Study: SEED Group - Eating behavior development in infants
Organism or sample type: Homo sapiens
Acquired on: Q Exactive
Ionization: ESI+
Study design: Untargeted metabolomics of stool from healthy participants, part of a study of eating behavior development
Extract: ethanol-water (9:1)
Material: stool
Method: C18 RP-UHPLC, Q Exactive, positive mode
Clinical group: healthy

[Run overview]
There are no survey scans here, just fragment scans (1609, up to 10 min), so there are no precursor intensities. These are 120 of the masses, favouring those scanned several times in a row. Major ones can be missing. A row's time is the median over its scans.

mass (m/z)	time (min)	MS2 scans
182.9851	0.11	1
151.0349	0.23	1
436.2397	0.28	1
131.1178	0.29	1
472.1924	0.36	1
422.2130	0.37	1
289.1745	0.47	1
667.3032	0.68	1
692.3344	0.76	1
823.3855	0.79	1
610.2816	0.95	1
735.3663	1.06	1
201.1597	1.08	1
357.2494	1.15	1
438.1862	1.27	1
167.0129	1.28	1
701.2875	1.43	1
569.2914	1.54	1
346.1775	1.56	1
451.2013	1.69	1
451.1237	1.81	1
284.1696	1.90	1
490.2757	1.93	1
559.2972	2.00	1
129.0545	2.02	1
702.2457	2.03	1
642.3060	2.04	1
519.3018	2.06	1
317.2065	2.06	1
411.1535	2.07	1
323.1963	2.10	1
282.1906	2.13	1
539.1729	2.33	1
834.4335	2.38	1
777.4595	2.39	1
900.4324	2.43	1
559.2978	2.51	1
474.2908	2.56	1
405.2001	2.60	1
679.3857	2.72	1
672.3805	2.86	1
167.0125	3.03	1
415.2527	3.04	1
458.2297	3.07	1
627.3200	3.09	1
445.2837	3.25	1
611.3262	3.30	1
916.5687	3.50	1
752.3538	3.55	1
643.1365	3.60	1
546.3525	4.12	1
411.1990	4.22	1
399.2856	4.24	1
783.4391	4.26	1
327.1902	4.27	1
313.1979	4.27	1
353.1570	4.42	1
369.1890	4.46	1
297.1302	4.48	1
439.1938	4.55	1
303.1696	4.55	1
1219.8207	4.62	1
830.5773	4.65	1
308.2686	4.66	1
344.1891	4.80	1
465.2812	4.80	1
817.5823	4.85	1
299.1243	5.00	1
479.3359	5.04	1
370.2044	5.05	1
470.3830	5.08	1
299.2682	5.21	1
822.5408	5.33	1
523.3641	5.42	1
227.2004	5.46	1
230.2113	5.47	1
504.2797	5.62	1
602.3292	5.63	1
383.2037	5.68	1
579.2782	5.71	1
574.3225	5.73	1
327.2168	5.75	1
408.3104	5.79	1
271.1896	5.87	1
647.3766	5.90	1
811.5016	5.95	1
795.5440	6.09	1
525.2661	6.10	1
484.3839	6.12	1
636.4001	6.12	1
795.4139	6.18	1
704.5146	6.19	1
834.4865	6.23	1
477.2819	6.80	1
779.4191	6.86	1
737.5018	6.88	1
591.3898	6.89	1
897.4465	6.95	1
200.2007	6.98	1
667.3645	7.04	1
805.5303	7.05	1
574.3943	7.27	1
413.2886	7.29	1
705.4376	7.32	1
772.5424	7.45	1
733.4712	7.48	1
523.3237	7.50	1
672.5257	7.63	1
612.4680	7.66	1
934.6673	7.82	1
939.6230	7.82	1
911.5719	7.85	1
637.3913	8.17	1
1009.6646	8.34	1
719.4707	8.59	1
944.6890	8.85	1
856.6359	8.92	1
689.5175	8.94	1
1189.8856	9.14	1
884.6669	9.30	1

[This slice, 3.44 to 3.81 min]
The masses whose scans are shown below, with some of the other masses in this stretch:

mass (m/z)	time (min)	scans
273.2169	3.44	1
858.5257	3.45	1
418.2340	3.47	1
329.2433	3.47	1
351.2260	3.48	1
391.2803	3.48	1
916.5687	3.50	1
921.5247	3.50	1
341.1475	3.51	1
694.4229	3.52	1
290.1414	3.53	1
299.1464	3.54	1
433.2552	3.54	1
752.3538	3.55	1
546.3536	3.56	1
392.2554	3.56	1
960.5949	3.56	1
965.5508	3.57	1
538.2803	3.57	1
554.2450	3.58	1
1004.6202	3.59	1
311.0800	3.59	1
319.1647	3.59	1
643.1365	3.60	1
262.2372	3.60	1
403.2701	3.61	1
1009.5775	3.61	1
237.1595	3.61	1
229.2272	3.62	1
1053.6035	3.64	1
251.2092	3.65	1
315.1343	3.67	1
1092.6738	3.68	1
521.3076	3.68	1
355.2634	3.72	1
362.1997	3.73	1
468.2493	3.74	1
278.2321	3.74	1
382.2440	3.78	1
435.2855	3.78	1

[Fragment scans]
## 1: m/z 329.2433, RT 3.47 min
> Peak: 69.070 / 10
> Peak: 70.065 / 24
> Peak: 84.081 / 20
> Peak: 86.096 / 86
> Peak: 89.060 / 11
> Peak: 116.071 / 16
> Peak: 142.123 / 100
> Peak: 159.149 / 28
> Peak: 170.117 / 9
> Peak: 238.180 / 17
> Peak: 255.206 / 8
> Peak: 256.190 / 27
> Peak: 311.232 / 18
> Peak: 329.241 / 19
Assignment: Likely formula C17H32N2O4 ([M+H]+, ion C17H33N2O4+).
Assigned peaks:
  69.070: C5H9+
  70.065: C4H8N+
  84.081: C5H10N+
  86.096: C5H12N+
  116.071: C5H10NO2+
  142.123: C8H16NO+
  159.149: C8H19N2O+
  170.117: C9H16NO2+
  238.180: C14H24NO2+
  255.206: C14H27N2O2+
  256.190: C14H26NO3+
  311.232: C17H31N2O3+
  329.241: C17H33N2O4+ (precursor)

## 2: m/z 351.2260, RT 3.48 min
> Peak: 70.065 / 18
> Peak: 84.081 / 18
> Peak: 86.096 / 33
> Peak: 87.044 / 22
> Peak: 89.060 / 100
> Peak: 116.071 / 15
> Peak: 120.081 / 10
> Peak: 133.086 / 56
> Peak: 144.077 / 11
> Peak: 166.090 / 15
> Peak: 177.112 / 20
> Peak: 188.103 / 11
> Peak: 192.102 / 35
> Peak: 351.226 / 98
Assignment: Comes out with scan 1, and the two masses fit one molecule, C17H32N2O4, as [M+H]+ there and [M+Na]+ here. So this ion is probably C17H32N2NaO4+.
Assigned peaks:
  70.065: C4H8N+
  84.081: C5H10N+
  86.096: C5H12N+
  87.044: C4H7O2+
  116.071: C5H10NO2+
  120.081: C8H10N+
  192.102: C11H14NO2+
  351.226: C17H32N2NaO4+ (precursor)

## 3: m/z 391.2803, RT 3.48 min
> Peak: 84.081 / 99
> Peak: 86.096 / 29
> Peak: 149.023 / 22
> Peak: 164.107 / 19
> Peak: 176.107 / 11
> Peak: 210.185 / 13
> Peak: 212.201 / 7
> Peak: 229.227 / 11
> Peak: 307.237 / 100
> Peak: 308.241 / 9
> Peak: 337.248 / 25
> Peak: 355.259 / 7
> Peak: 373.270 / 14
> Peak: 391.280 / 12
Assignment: Best formula C19H38N2O6 as [M+H]+; not identified further.
Assigned peaks:
  84.081: C5H10N+
  86.096: C5H12N+
  149.023: C8H5O3+
  164.107: C10H14NO+
  176.107: C11H14NO+
  210.185: C13H24NO+
  212.201: C13H26NO+
  229.227: C13H29N2O+
  307.237: C18H31N2O2+
  337.248: C19H33N2O3+
  355.259: C19H35N2O4+
  373.270: C19H37N2O5+
  391.280: C19H39N2O6+ (precursor)

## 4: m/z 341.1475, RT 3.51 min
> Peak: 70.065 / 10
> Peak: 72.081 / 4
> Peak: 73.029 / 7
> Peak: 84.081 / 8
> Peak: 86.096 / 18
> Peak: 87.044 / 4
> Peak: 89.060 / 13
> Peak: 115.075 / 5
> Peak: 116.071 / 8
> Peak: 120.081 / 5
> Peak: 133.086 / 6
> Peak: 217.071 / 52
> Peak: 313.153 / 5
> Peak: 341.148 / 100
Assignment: Ion formula probably C17H22N2NaO4+. A better scan would help confirm this.
Assigned peaks:
  70.065: C4H8N+
  72.081: C4H10N+
  73.029: C3H5O2+
  84.081: C5H10N+
  86.096: C5H12N+
  87.044: C4H7O2+
  115.075: C6H11O2+
  116.071: C5H10NO2+
  120.081: C8H10N+
  217.071: C10H12NNaO3+•
  313.153: C16H22N2NaO3+
  341.148: C17H22N2NaO4+ (precursor)

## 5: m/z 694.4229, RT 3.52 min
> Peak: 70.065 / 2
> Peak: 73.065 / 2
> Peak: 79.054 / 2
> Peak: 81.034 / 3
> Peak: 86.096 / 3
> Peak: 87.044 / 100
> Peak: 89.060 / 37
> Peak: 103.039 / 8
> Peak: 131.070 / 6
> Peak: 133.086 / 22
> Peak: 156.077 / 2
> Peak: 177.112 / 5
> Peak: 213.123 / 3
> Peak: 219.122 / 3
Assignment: Likely formula C30H60O16 ([M+NH4]+, ion C30H64NO16+). Class: Organooxygen compounds.
Assigned peaks:
  87.044: C4H7O2+
  89.060: C4H9O2+
  103.039: C4H7O3+
  131.070: C6H11O3+
  177.112: C8H17O4+
Ranked candidates for C30H60O16 [M+NH4]+:
  CC(=O)OCCOCCOCCOCCOCCOCCOCCOCCOCCOCCOCCOCCOCCOCCO (in silico), p=18%
  none of these, p=82%

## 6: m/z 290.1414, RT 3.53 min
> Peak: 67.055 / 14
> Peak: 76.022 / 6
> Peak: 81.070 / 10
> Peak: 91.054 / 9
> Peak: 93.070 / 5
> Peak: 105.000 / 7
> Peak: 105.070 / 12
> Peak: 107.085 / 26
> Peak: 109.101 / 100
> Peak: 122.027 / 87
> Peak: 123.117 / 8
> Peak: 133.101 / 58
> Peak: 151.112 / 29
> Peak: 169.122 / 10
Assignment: Level 3: related to the [M+H]+ ion of 3-hydroxydecanoyl cysteine, CCCCCCCC(O)CC(=O)NC(CS)C(=O)O, with -H2 (-2.0157 Da). Formula C13H23NO4S, [M+H]+. The link is tentative.
Assigned peaks:
  67.055: C5H7+
  76.022: C2H6NS+
  81.070: C6H9+
  91.054: C7H7+
  93.070: C7H9+
  105.000: C3H5O2S+
  105.070: C8H9+
  107.085: C8H11+
  109.101: C8H13+
  122.027: C3H8NO2S+
  123.117: C9H15+
  151.112: C10H15O+

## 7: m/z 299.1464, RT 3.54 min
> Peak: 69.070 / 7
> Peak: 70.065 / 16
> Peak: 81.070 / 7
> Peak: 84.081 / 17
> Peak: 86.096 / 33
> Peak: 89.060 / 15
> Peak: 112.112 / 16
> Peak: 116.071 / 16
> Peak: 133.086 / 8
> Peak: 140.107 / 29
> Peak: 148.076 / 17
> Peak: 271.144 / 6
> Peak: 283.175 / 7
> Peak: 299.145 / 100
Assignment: Small ions: 140.107 C8H14NO+, 116.071 C5H10NO2+, 112.112 C7H14N+, 89.060 C4H9O2+, 86.096 C5H12N+, 84.081 C5H10N+, 81.070 C6H9+, 70.065 C4H8N+, 69.070 C5H9+. Possible markers: 89.060 (polyethylene glycol unit), 86.096 (leucine or isoleucine immonium), 84.081 (lysine or pipecolate immonium).

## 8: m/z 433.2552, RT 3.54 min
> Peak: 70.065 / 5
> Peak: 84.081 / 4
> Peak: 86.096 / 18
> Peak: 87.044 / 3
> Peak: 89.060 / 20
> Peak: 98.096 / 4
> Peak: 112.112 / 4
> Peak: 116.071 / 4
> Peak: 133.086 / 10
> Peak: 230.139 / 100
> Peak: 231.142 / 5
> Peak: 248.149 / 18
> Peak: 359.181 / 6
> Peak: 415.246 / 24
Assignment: Losses from the precursor: H2O to 415.246. Tentative formulas, best first: C20H37N2O8+ 0.56. If right, neutral C20H36N2O8, [M+H]+. Under C20H37N2O8+: peaks explained: 415.246 C20H35N2O7+, 359.181 C16H27N2O7+, 248.149 C11H22NO5+, 230.139 C11H20NO4+, 116.071 C5H10NO2+, 112.112 C7H14N+, 89.060 C4H9O2+, 86.096 C5H12N+, 70.065 C4H8N+.

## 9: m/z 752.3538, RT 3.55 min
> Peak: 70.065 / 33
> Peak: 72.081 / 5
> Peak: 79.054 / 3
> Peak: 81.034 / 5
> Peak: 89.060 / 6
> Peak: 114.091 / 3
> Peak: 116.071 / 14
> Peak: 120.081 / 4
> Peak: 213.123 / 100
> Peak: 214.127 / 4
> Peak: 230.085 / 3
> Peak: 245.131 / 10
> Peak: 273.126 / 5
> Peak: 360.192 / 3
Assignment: Small ions: 116.071 C5H10NO2+, 89.060 C4H9O2+, 72.081 C4H10N+, 70.065 C4H8N+. Possible markers: 70.065 (proline immonium).

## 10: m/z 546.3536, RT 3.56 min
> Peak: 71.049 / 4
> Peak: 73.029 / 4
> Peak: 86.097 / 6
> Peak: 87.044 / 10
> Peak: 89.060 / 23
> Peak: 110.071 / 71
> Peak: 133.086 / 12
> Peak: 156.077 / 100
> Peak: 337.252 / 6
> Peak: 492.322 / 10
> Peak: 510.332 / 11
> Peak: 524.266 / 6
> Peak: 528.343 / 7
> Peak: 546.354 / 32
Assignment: Tentative: His-CA (C30H47N3O6, [M+H]+), CC(CCC(=O)NC(Cc1c[nH]cn1)C(=O)O)C1CCC2C3C(O)CC4CC(O)CCC4(C)C3CC(O)C12C, or a close isomer. The isomer His-bMCA (CC(CCC(=O)NC(Cc1c[nH]cn1)C(=O)O)C1CCC2C3C(O)C(O)C4CC(O)CCC4(C)C3CCC12C) fits about as well.
Assigned peaks:
  110.071: C5H8N3+
  156.077: C6H10N3O2+
  337.252: C24H33O+
  492.322: C30H42N3O3+
  510.332: C30H44N3O4+
  528.343: C30H46N3O5+
  546.354: C30H48N3O6+ (precursor)

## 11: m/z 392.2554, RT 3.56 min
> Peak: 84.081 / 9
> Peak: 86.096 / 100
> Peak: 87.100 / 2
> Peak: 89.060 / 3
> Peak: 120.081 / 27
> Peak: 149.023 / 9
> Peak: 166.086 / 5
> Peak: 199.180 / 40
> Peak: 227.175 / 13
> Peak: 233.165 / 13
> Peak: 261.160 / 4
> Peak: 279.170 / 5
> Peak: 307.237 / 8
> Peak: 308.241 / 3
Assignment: Likely formula C21H33N3O4 ([M+H]+, ion C21H34N3O4+). Class: Polypeptides.
Assigned peaks:
  84.081: C5H10N+
  86.096: C5H12N+
  120.081: C8H10N+
  149.023: C8H5O3+
  166.086: C9H12NO2+
  199.180: C11H23N2O+
  227.175: C12H23N2O2+
  233.165: C14H21N2O+
  279.170: C15H23N2O3+
  307.237: C18H31N2O2+
Ranked candidates for C21H33N3O4 [M+H]+:
  Leu-Leu-Phe, CC(C)CC(N)C(=O)NC(CC(C)C)C(=O)NC(Cc1ccccc1)C(=O)O, p=14%
  Ile-Leu-Phe, CCC(C)C(N)C(=O)NC(CC(C)C)C(=O)NC(Cc1ccccc1)C(=O)O, p=5%
  Ile-Ile-Phe, CCC(C)C(N)C(=O)NC(C(=O)NC(Cc1ccccc1)C(=O)O)C(C)CC, p=4%
  Leu-Ile-Phe, CCC(C)C(NC(=O)C(N)CC(C)C)C(=O)NC(Cc1ccccc1)C(=O)O, p=3%
  none of these, p=74%

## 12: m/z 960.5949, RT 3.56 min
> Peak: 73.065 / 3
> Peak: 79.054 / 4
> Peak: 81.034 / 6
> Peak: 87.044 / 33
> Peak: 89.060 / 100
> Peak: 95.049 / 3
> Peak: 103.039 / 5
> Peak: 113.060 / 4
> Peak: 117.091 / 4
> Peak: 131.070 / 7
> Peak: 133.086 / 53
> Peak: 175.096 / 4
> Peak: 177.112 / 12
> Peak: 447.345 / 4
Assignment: [M+NH4]+ of C42H86O22, probably OCCOCCOCCOCCOCCOCCOCCOCCOCCOCCOCCOCCOCCOCCOCCOCCOCCOCCOCCOCCOCCO. Class: Organooxygen compounds. A better scan would help confirm this.
Assigned peaks:
  79.054: C6H7+
  81.034: C5H5O+
  87.044: C4H7O2+
  89.060: C4H9O2+ (*CCOCCO)
  103.039: C4H7O3+
  117.091: C6H13O2+
  131.070: C6H11O3+
  177.112: C8H17O4+ (*CCOCCOCCOCCO)
Ranked candidates for C42H86O22 [M+NH4]+:
  OCCOCCOCCOCCOCCOCCOCCOCCOCCOCCOCCOCCOCCOCCOCCOCCOCCOCCOCCOCCOCCO, p=72%
  none of these, p=28%

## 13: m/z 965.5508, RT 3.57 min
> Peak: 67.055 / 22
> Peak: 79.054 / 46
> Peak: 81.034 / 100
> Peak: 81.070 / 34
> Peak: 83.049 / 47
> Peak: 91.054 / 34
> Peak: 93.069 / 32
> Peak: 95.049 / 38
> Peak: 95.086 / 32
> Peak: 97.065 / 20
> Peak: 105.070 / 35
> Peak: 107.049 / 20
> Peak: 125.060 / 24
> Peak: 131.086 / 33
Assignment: Comes out with scan 12, and together they fit one molecule, C42H86O22, as [M+NH4]+ there and [M+Na]+ here. Going by this scan only: Likely formula C22H42O11 ([2M+H]+, ion C44H85O22+). Another ion of the same compound would help confirm this.
Assigned peaks:
  67.055: C5H7+
  79.054: C6H7+
  81.034: C5H5O+
  81.070: C6H9+
  83.049: C5H7O+
  91.054: C7H7+
  93.069: C7H9+
  95.049: C6H7O+
  95.086: C7H11+
  97.065: C6H9O+
  105.070: C8H9+
  107.049: C7H7O+
  125.060: C7H9O2+
  131.086: C10H11+

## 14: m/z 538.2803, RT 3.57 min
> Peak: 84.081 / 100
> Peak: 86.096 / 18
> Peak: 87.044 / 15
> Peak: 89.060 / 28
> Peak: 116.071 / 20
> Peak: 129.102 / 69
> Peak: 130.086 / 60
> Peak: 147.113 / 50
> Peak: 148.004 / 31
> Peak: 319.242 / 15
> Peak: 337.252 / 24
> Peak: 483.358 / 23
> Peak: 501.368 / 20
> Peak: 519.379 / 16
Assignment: Likely formula C26H45NO7S ([M+Na]+, ion C26H45NNaO7S+). Class: Steroids and steroid derivatives. A better scan would help confirm this.
Assigned peaks:
  84.081: C5H10N+
  86.096: C5H12N+
  87.044: C4H7O2+
  116.071: C5H10NO2+
  130.086: C6H12NO2+

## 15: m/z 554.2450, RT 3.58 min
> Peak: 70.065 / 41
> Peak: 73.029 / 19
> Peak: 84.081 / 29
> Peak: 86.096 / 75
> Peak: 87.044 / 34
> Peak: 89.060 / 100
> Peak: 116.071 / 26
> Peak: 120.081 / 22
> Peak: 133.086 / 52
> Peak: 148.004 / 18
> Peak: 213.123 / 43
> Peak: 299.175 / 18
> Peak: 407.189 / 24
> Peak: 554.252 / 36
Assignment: Small ions: 120.081 C8H10N+, 116.071 C5H10NO2+, 89.060 C4H9O2+, 87.044 C4H7O2+, 86.096 C5H12N+, 84.081 C5H10N+, 73.029 C3H5O2+, 70.065 C4H8N+. Possible markers: 120.081 (phenylalanine immonium), 89.060 (polyethylene glycol unit), 86.096 (leucine or isoleucine immonium).

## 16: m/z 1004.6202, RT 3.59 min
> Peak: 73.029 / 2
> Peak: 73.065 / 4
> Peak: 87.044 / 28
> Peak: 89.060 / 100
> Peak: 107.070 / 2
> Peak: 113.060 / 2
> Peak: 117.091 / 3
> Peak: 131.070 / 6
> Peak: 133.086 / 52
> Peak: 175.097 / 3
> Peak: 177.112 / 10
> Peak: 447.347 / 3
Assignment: [M+NH4]+ of C44H90O23, probably OCCOCCOCCOCCOCCOCCOCCOCCOCCOCCOCCOCCOCCOCCOCCOCCOCCOCCOCCOCCOCCOCCO. Class: Organooxygen compounds.
Assigned peaks:
  87.044: C4H7O2+
  89.060: C4H9O2+ (*CCOCCO)
  131.070: C6H11O3+
  177.112: C8H17O4+ (*CCOCCOCCOCCO)
Ranked candidates for C44H90O23 [M+NH4]+:
  OCCOCCOCCOCCOCCOCCOCCOCCOCCOCCOCCOCCOCCOCCOCCOCCOCCOCCOCCOCCOCCOCCO, p=75%
  none of these, p=25%

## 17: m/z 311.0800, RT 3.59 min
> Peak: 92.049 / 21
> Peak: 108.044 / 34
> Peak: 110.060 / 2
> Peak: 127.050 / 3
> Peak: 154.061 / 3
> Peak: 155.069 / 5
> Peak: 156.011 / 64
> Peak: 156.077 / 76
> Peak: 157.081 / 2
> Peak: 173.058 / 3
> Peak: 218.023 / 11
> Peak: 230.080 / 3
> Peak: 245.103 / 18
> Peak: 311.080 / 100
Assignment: [M+H]+, C12H14N4O4S, COc1cc(NS(=O)(=O)c2ccc(N)cc2)nc(OC)n1, Sulfadimethoxine [level 2] The isomer Sulfadoxine (COc1ncnc(NS(=O)(=O)c2ccc(N)cc2)c1OC) fits about as well. Belongs to Benzenoids > Benzene and substituted derivatives.
Assigned peaks:
  92.049: C6H6N+
  108.044: C6H6NO+
  110.060: C6H8NO+
  127.050: C5H7N2O2+
  154.061: C6H8N3O2+
  156.011: C6H6NO2S+
  156.077: C6H10N3O2+
  218.023: C6H8N3O4S+
  245.103: C12H13N4O2+
  311.080: C12H15N4O4S+ (precursor)

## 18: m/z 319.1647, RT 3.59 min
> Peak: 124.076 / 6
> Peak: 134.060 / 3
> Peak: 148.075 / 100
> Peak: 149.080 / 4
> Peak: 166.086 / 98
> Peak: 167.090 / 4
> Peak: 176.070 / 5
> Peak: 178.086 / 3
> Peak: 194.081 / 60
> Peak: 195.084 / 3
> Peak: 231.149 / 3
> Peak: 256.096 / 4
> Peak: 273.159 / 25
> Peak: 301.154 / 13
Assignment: Likely formula C17H22N2O4 ([M+H]+, ion C17H23N2O4+).
Assigned peaks:
  124.076: C7H10NO+
  148.075: C9H10NO+
  166.086: C9H12NO2+
  176.070: C10H10NO2+
  194.081: C10H12NO3+
  256.096: C15H14NO3+
  273.159: C16H21N2O2+
  301.154: C17H21N2O3+

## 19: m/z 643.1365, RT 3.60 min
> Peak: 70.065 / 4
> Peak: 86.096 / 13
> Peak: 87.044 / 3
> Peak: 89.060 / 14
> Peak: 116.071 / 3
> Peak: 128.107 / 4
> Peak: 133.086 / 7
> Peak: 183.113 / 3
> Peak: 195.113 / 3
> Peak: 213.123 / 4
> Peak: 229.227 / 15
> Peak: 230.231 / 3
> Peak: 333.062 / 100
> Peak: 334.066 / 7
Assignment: Elutes with scan 17, and together they fit one molecule, C12H14N4O4S, as [M+H]+ there and [2M+Na]+ here. [2M+Na]+ of C12H14N4O4S, probably Sulfadimethoxine, COc1cc(NS(=O)(=O)c2ccc(N)cc2)nc(OC)n1. Class: Benzene and substituted derivatives. Another ion of the same compound would help confirm this.
Assigned peaks:
  86.096: C5H12N+
  89.060: C4H9O2+
  213.123: C10H17N2O3+

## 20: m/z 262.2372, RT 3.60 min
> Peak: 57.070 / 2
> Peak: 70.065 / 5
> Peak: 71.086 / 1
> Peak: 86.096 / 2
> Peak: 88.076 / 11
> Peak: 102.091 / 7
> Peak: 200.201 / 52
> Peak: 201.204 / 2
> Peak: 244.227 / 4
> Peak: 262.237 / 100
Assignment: The ion is C14H32NO3+. Class: Organonitrogen compounds.
Assigned peaks:
  70.065: C4H8N+
  86.096: C5H12N+
  88.076: C4H10NO+
  102.091: C5H12NO+
  200.201: C12H26NO+
  244.227: C14H30NO2+
  262.237: C14H32NO3+ (precursor)

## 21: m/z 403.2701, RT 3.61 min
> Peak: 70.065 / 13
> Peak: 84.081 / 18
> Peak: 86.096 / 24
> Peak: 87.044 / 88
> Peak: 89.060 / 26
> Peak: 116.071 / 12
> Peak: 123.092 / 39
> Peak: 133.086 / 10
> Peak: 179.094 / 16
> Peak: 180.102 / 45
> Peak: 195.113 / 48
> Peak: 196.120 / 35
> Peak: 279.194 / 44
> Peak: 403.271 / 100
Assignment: Small ions: 123.092 C7H11N2+, 116.071 C5H10NO2+, 89.060 C4H9O2+, 87.044 C4H7O2+, 86.096 C5H12N+, 84.081 C5H10N+, 70.065 C4H8N+. Possible markers: 89.060 (polyethylene glycol unit), 86.096 (leucine or isoleucine immonium), 84.081 (lysine or pipecolate immonium).

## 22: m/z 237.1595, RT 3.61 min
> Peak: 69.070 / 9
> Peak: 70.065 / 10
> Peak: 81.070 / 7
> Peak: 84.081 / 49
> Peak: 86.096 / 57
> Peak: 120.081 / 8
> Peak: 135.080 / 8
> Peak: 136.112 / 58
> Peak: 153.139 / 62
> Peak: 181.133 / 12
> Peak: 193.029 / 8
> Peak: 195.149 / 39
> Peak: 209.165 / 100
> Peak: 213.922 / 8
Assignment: Ion formula probably C13H21N2O2+.
Assigned peaks:
  69.070: C5H9+
  70.065: C4H8N+
  81.070: C6H9+
  84.081: C5H10N+
  86.096: C5H12N+
  120.081: C8H10N+
  135.080: C9H11O+
  136.112: C9H14N+
  153.139: C9H17N2+
  181.133: C10H17N2O+
  195.149: C11H19N2O+
  209.165: C12H21N2O+

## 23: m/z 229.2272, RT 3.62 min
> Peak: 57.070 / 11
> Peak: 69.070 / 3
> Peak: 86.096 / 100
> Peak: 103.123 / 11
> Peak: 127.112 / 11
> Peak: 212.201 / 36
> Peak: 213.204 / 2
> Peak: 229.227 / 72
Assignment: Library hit: CCCCCCCC(=O)NCCCCCN; C13H28N2O; [M+H]+.
Assigned peaks:
  57.070: C4H9+ (*CCCC)
  69.070: C5H9+
  86.096: C5H12N+ (*CCCCCN)
  103.123: C5H15N2+ (*NCCCCCN)
  127.112: C8H15O+ (*C(=O)CCCCCCC)
  212.201: C13H26NO+
  229.227: C13H29N2O+ (precursor)

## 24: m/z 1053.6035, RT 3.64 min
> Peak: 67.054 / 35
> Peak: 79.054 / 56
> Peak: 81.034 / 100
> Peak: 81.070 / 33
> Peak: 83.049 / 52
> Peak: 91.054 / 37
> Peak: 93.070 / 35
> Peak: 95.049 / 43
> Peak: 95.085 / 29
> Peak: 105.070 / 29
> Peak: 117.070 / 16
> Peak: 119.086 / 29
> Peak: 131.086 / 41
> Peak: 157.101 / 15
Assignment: Tentatively OCCOCCOCCOCCOCCOCCOCCOCCOCCOCCOCCOCCOCCOCCOCCOCCOCCOCCOCCOCCOCCOCCOCCO (C46H94O24, [M+Na]+). Another ion of the same compound would help confirm this.
Assigned peaks:
  67.054: C5H7+
  79.054: C6H7+
  81.034: C5H5O+
  81.070: C6H9+
  83.049: C5H7O+
  91.054: C7H7+
  93.070: C7H9+
  95.049: C6H7O+
  95.085: C7H11+
  105.070: C8H9+
  117.070: C9H9+
  119.086: C9H11+
  131.086: C10H11+
  157.101: C12H13+

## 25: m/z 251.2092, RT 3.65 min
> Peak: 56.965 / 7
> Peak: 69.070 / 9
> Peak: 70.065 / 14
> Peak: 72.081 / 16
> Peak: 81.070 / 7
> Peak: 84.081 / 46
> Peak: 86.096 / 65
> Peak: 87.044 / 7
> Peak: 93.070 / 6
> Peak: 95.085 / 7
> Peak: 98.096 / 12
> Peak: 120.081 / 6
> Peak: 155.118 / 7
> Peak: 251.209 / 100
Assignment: Elutes with scan 23, and the two masses fit one molecule, C13H28N2O, as [M+H]+ there and [M+Na]+ here. That would make the ion C13H28N2NaO+.
Assigned peaks:
  69.070: C5H9+
  70.065: C4H8N+
  72.081: C4H10N+
  81.070: C6H9+
  84.081: C5H10N+
  86.096: C5H12N+
  93.070: C7H9+
  95.085: C7H11+
  98.096: C6H12N+
  251.209: C13H28N2NaO+ (precursor)

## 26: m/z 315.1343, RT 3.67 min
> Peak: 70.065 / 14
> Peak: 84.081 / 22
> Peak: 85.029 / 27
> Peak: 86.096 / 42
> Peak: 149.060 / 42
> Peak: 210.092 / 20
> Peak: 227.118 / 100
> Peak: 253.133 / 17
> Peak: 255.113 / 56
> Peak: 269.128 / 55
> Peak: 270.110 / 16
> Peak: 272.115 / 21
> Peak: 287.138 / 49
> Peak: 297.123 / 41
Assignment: Likely formula C17H18N2O4 ([M+H]+, ion C17H19N2O4+).
Assigned peaks:
  70.065: C4H8N+
  84.081: C5H10N+
  85.029: C4H5O2+
  86.096: C5H12N+
  149.060: C9H9O2+
  210.092: C14H12NO+
  227.118: C14H15N2O+
  253.133: C16H17N2O+
  255.113: C15H15N2O2+
  269.128: C16H17N2O2+
  272.115: C15H16N2O3+•
  287.138: C16H19N2O3+
  297.123: C17H17N2O3+
Ranked candidates for C17H18N2O4 [M+H]+:
  C=CC1=C(C)C(=O)NC1=Cc1[nH]c(C=O)c(CCC(=O)O)c1C, p=18%
  C=CC1=C(C)C(=Cc2[nH]c(C=O)c(CCC(=O)O)c2C)NC1=O, p=9%
  none of these, p=73%

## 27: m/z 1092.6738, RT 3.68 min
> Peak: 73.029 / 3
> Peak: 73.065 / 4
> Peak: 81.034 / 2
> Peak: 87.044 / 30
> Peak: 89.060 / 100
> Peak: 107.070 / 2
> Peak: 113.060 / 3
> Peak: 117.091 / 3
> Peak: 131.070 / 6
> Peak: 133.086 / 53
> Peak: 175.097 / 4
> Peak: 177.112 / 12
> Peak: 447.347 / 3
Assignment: [M+NH4]+ of C48H98O25, probably OCCOCCOCCOCCOCCOCCOCCOCCOCCOCCOCCOCCOCCOCCOCCOCCOCCOCCOCCOCCOCCOCCOCCOCCO.
Assigned peaks:
  87.044: C4H7O2+
  89.060: C4H9O2+ (*CCOCCO)
  131.070: C6H11O3+
  177.112: C8H17O4+ (*CCOCCOCCOCCO)
Ranked candidates for C48H98O25 [M+NH4]+:
  OCCOCCOCCOCCOCCOCCOCCOCCOCCOCCOCCOCCOCCOCCOCCOCCOCCOCCOCCOCCOCCOCCOCCOCCO, p=71%
  none of these, p=29%

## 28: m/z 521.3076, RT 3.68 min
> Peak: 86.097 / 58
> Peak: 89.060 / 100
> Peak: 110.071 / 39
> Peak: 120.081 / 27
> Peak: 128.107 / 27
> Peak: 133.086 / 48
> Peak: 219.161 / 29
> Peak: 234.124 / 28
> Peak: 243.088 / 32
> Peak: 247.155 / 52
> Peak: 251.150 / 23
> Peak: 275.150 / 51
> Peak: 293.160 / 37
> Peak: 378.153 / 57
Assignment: Likely formula C25H40N6O6 ([M+H]+, ion C25H41N6O6+).
Assigned peaks:
  86.097: C5H12N+
  110.071: C5H8N3+
  120.081: C8H10N+
  128.107: C7H14NO+
  219.161: C12H19N4+
  234.124: C12H16N3O2+
  243.088: C12H11N4O2+
  251.150: C12H19N4O2+
  293.160: C14H21N4O3+
  378.153: C17H22N4O6+•

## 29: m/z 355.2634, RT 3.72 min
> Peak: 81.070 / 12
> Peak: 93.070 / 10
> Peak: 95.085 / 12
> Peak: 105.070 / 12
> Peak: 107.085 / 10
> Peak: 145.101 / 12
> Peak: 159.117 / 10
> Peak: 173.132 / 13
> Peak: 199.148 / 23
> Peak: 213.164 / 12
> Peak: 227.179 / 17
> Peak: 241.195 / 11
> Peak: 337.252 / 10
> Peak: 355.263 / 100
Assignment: Level 4: C24H35O2+.
Assigned peaks:
  81.070: C6H9+
  93.070: C7H9+
  95.085: C7H11+
  105.070: C8H9+
  107.085: C8H11+
  145.101: C11H13+
  159.117: C12H15+
  173.132: C13H17+
  199.148: C15H19+
  213.164: C16H21+
  227.179: C17H23+
  241.195: C18H25+
  337.252: C24H33O+
  355.263: C24H35O2+ (precursor)

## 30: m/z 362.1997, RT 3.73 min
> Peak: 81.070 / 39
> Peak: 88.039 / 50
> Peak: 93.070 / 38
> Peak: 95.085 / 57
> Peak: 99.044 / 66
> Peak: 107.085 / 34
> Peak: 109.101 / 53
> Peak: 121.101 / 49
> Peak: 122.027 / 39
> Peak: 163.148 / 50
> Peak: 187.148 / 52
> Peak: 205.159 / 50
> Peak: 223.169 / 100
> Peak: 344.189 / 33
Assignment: Likely formula C17H31NO5S ([M+H]+, ion C17H32NO5S+).
Assigned peaks:
  81.070: C6H9+
  88.039: C3H6NO2+
  93.070: C7H9+
  95.085: C7H11+
  99.044: C5H7O2+
  107.085: C8H11+
  109.101: C8H13+
  121.101: C9H13+
  122.027: C3H8NO2S+
  163.148: C12H19+
  187.148: C14H19+
  205.159: C14H21O+
  223.169: C14H23O2+
  344.189: C17H30NO4S+

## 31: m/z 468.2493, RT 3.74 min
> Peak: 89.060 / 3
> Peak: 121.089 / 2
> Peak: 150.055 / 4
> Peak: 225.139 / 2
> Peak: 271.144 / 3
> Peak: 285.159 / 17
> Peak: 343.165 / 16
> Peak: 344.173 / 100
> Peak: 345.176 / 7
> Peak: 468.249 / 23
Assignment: Ion formula probably C26H34N3O5+. A better scan would help confirm this.
Assigned peaks:
  285.159: C17H21N2O2+
  343.165: C19H23N2O4+
  344.173: C19H24N2O4+•
  468.249: C26H34N3O5+ (precursor)

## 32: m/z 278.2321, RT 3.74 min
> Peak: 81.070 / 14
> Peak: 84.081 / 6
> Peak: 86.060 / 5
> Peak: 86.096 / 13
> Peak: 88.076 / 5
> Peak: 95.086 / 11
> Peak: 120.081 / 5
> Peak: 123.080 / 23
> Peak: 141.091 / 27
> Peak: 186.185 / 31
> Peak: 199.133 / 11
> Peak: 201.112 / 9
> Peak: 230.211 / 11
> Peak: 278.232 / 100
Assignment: Ion formula probably C14H32NO4+. A better scan would help confirm this.
Assigned peaks:
  81.070: C6H9+
  84.081: C5H10N+
  86.060: C4H8NO+
  86.096: C5H12N+
  88.076: C4H10NO+
  95.086: C7H11+
  120.081: C8H10N+
  123.080: C8H11O+
  141.091: C8H13O2+
  186.185: C11H24NO+
  230.211: C13H28NO2+
  278.232: C14H32NO4+ (precursor)

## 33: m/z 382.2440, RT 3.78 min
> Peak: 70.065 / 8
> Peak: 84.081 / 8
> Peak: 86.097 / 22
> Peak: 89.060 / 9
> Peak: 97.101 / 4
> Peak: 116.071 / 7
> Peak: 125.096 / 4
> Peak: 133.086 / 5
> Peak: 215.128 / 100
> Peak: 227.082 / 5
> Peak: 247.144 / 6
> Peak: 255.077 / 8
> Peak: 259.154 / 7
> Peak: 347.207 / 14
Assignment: Losses from the precursor: H2O + NH3 to 347.207. Small ions: 116.071 C5H10NO2+, 89.060 C4H9O2+, 86.097 C5H12N+, 84.081 C5H10N+, 70.065 C4H8N+. Possible markers: 86.097 (leucine or isoleucine immonium).

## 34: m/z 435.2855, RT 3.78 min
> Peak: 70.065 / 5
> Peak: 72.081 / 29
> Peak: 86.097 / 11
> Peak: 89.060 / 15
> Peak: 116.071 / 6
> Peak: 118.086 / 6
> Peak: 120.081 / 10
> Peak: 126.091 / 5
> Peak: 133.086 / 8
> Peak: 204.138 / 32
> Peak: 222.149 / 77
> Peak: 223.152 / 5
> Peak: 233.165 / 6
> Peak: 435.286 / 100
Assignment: Likely formula C24H38N2O5 ([M+H]+, ion C24H39N2O5+).
Assigned peaks:
  70.065: C4H8N+
  72.081: C4H10N+
  86.097: C5H12N+
  116.071: C5H10NO2+
  118.086: C5H12NO2+
  120.081: C8H10N+
  126.091: C7H12NO+
  204.138: C13H18NO+
  222.149: C13H20NO2+
  233.165: C14H21N2O+
  435.286: C24H39N2O5+ (precursor)

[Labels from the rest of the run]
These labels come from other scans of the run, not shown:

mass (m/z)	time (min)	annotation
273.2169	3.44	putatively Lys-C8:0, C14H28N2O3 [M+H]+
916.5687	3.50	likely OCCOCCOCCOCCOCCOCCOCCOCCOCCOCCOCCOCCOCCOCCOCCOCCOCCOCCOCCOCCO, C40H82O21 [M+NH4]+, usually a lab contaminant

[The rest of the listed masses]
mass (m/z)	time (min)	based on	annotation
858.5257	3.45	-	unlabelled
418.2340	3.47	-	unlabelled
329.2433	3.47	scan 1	probably C17H32N2O4 [M+H]+
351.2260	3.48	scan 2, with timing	probably [M+Na]+ of the molecule that gives 329.2433 (C17H32N2O4)
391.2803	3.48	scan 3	probably C19H38N2O6 [M+H]+
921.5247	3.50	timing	probably [M+Na]+ of the molecule that gives 916.5687 (C40H82O21), usually a lab contaminant
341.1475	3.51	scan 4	tentatively C17H22N2NaO4+
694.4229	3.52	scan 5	probably C30H60O16 [M+NH4]+, in a PEG-type series, so probably a contaminant
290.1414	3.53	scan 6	probably C13H23NO4S [M+H]+
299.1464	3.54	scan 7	unlabelled
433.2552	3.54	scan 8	unlabelled
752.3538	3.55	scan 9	unlabelled
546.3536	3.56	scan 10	tentatively His-CA or an isomer, C30H47N3O6 [M+H]+
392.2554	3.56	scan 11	probably C21H33N3O4 [M+H]+
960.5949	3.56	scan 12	likely OCCOCCOCCOCCOCCOCCOCCOCCOCCOCCOCCOCCOCCOCCOCCOCCOCCOCCOCCOCCOCCO, C42H86O22 [M+NH4]+, usually a lab contaminant
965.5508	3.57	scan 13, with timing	probably C22H42O11 [2M+H]+, though it may just be [M+Na]+ of the molecule that gives 960.5949 (C42H86O22), usually a lab contaminant
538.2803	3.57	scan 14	probably C26H45NO7S [M+Na]+
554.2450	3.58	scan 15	unlabelled
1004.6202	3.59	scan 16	likely OCCOCCOCCOCCOCCOCCOCCOCCOCCOCCOCCOCCOCCOCCOCCOCCOCCOCCOCCOCCOCCOCCO, C44H90O23 [M+NH4]+, usually a lab contaminant
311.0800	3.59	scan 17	putatively Sulfadimethoxine or an isomer, C12H14N4O4S [M+H]+, often an added standard
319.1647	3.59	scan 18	probably C17H22N2O4 [M+H]+
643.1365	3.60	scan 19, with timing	probably [2M+Na]+ of the molecule that gives 311.0800 (putatively Sulfadimethoxine or an isomer), often an added standard
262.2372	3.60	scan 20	C14H32NO3+
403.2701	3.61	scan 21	unlabelled
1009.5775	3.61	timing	probably [M+Na]+ of the molecule that gives 1004.6202 (C44H90O23), usually a lab contaminant
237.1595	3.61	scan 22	tentatively C13H21N2O2+
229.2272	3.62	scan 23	putatively CCCCCCCC(=O)NCCCCCN, C13H28N2O [M+H]+
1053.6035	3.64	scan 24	tentatively OCCOCCOCCOCCOCCOCCOCCOCCOCCOCCOCCOCCOCCOCCOCCOCCOCCOCCOCCOCCOCCOCCOCCO, C46H94O24 [M+Na]+, usually a lab contaminant
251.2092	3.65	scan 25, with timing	probably [M+Na]+ of the molecule that gives 229.2272 (putatively CCCCCCCC(=O)NCCCCCN)
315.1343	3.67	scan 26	probably C17H18N2O4 [M+H]+
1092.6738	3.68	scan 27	likely OCCOCCOCCOCCOCCOCCOCCOCCOCCOCCOCCOCCOCCOCCOCCOCCOCCOCCOCCOCCOCCOCCOCCOCCO, C48H98O25 [M+NH4]+, usually a lab contaminant
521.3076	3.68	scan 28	probably C25H40N6O6 [M+H]+
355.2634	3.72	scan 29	C24H35O2+
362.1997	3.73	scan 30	probably C17H31NO5S [M+H]+
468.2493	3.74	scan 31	tentatively C26H34N3O5+
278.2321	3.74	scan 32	tentatively C14H32NO4+
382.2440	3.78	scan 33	unlabelled
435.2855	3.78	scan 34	probably C24H38N2O5 [M+H]+

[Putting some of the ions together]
- At 3.47 min, 2 masses probably come from one molecule, C17H32N2O4: 329.2433 [M+H]+ and 351.2260 [M+Na]+.
- At 3.50 min, 2 masses probably come from one molecule, likely OCCOCCOCCOCCOCCOCCOCCOCCOCCOCCOCCOCCOCCOCCOCCOCCOCCOCCOCCOCCO (C40H82O21), usually a lab contaminant: 916.5687 [M+NH4]+ and 921.5247 [M+Na]+.
- At 3.59 min, 2 masses probably come from one molecule, likely OCCOCCOCCOCCOCCOCCOCCOCCOCCOCCOCCOCCOCCOCCOCCOCCOCCOCCOCCOCCOCCOCCO (C44H90O23), usually a lab contaminant: 1004.6202 [M+NH4]+ and 1009.5775 [M+Na]+.
- At 3.59 min, 2 masses probably come from one molecule, putatively Sulfadimethoxine or an isomer (C12H14N4O4S), often an added standard: 311.0800 [M+H]+ and 643.1365 [2M+Na]+.
- At 3.62 min, 2 masses probably come from one molecule, putatively CCCCCCCC(=O)NCCCCCN (C13H28N2O): 229.2272 [M+H]+ and 251.2092 [M+Na]+.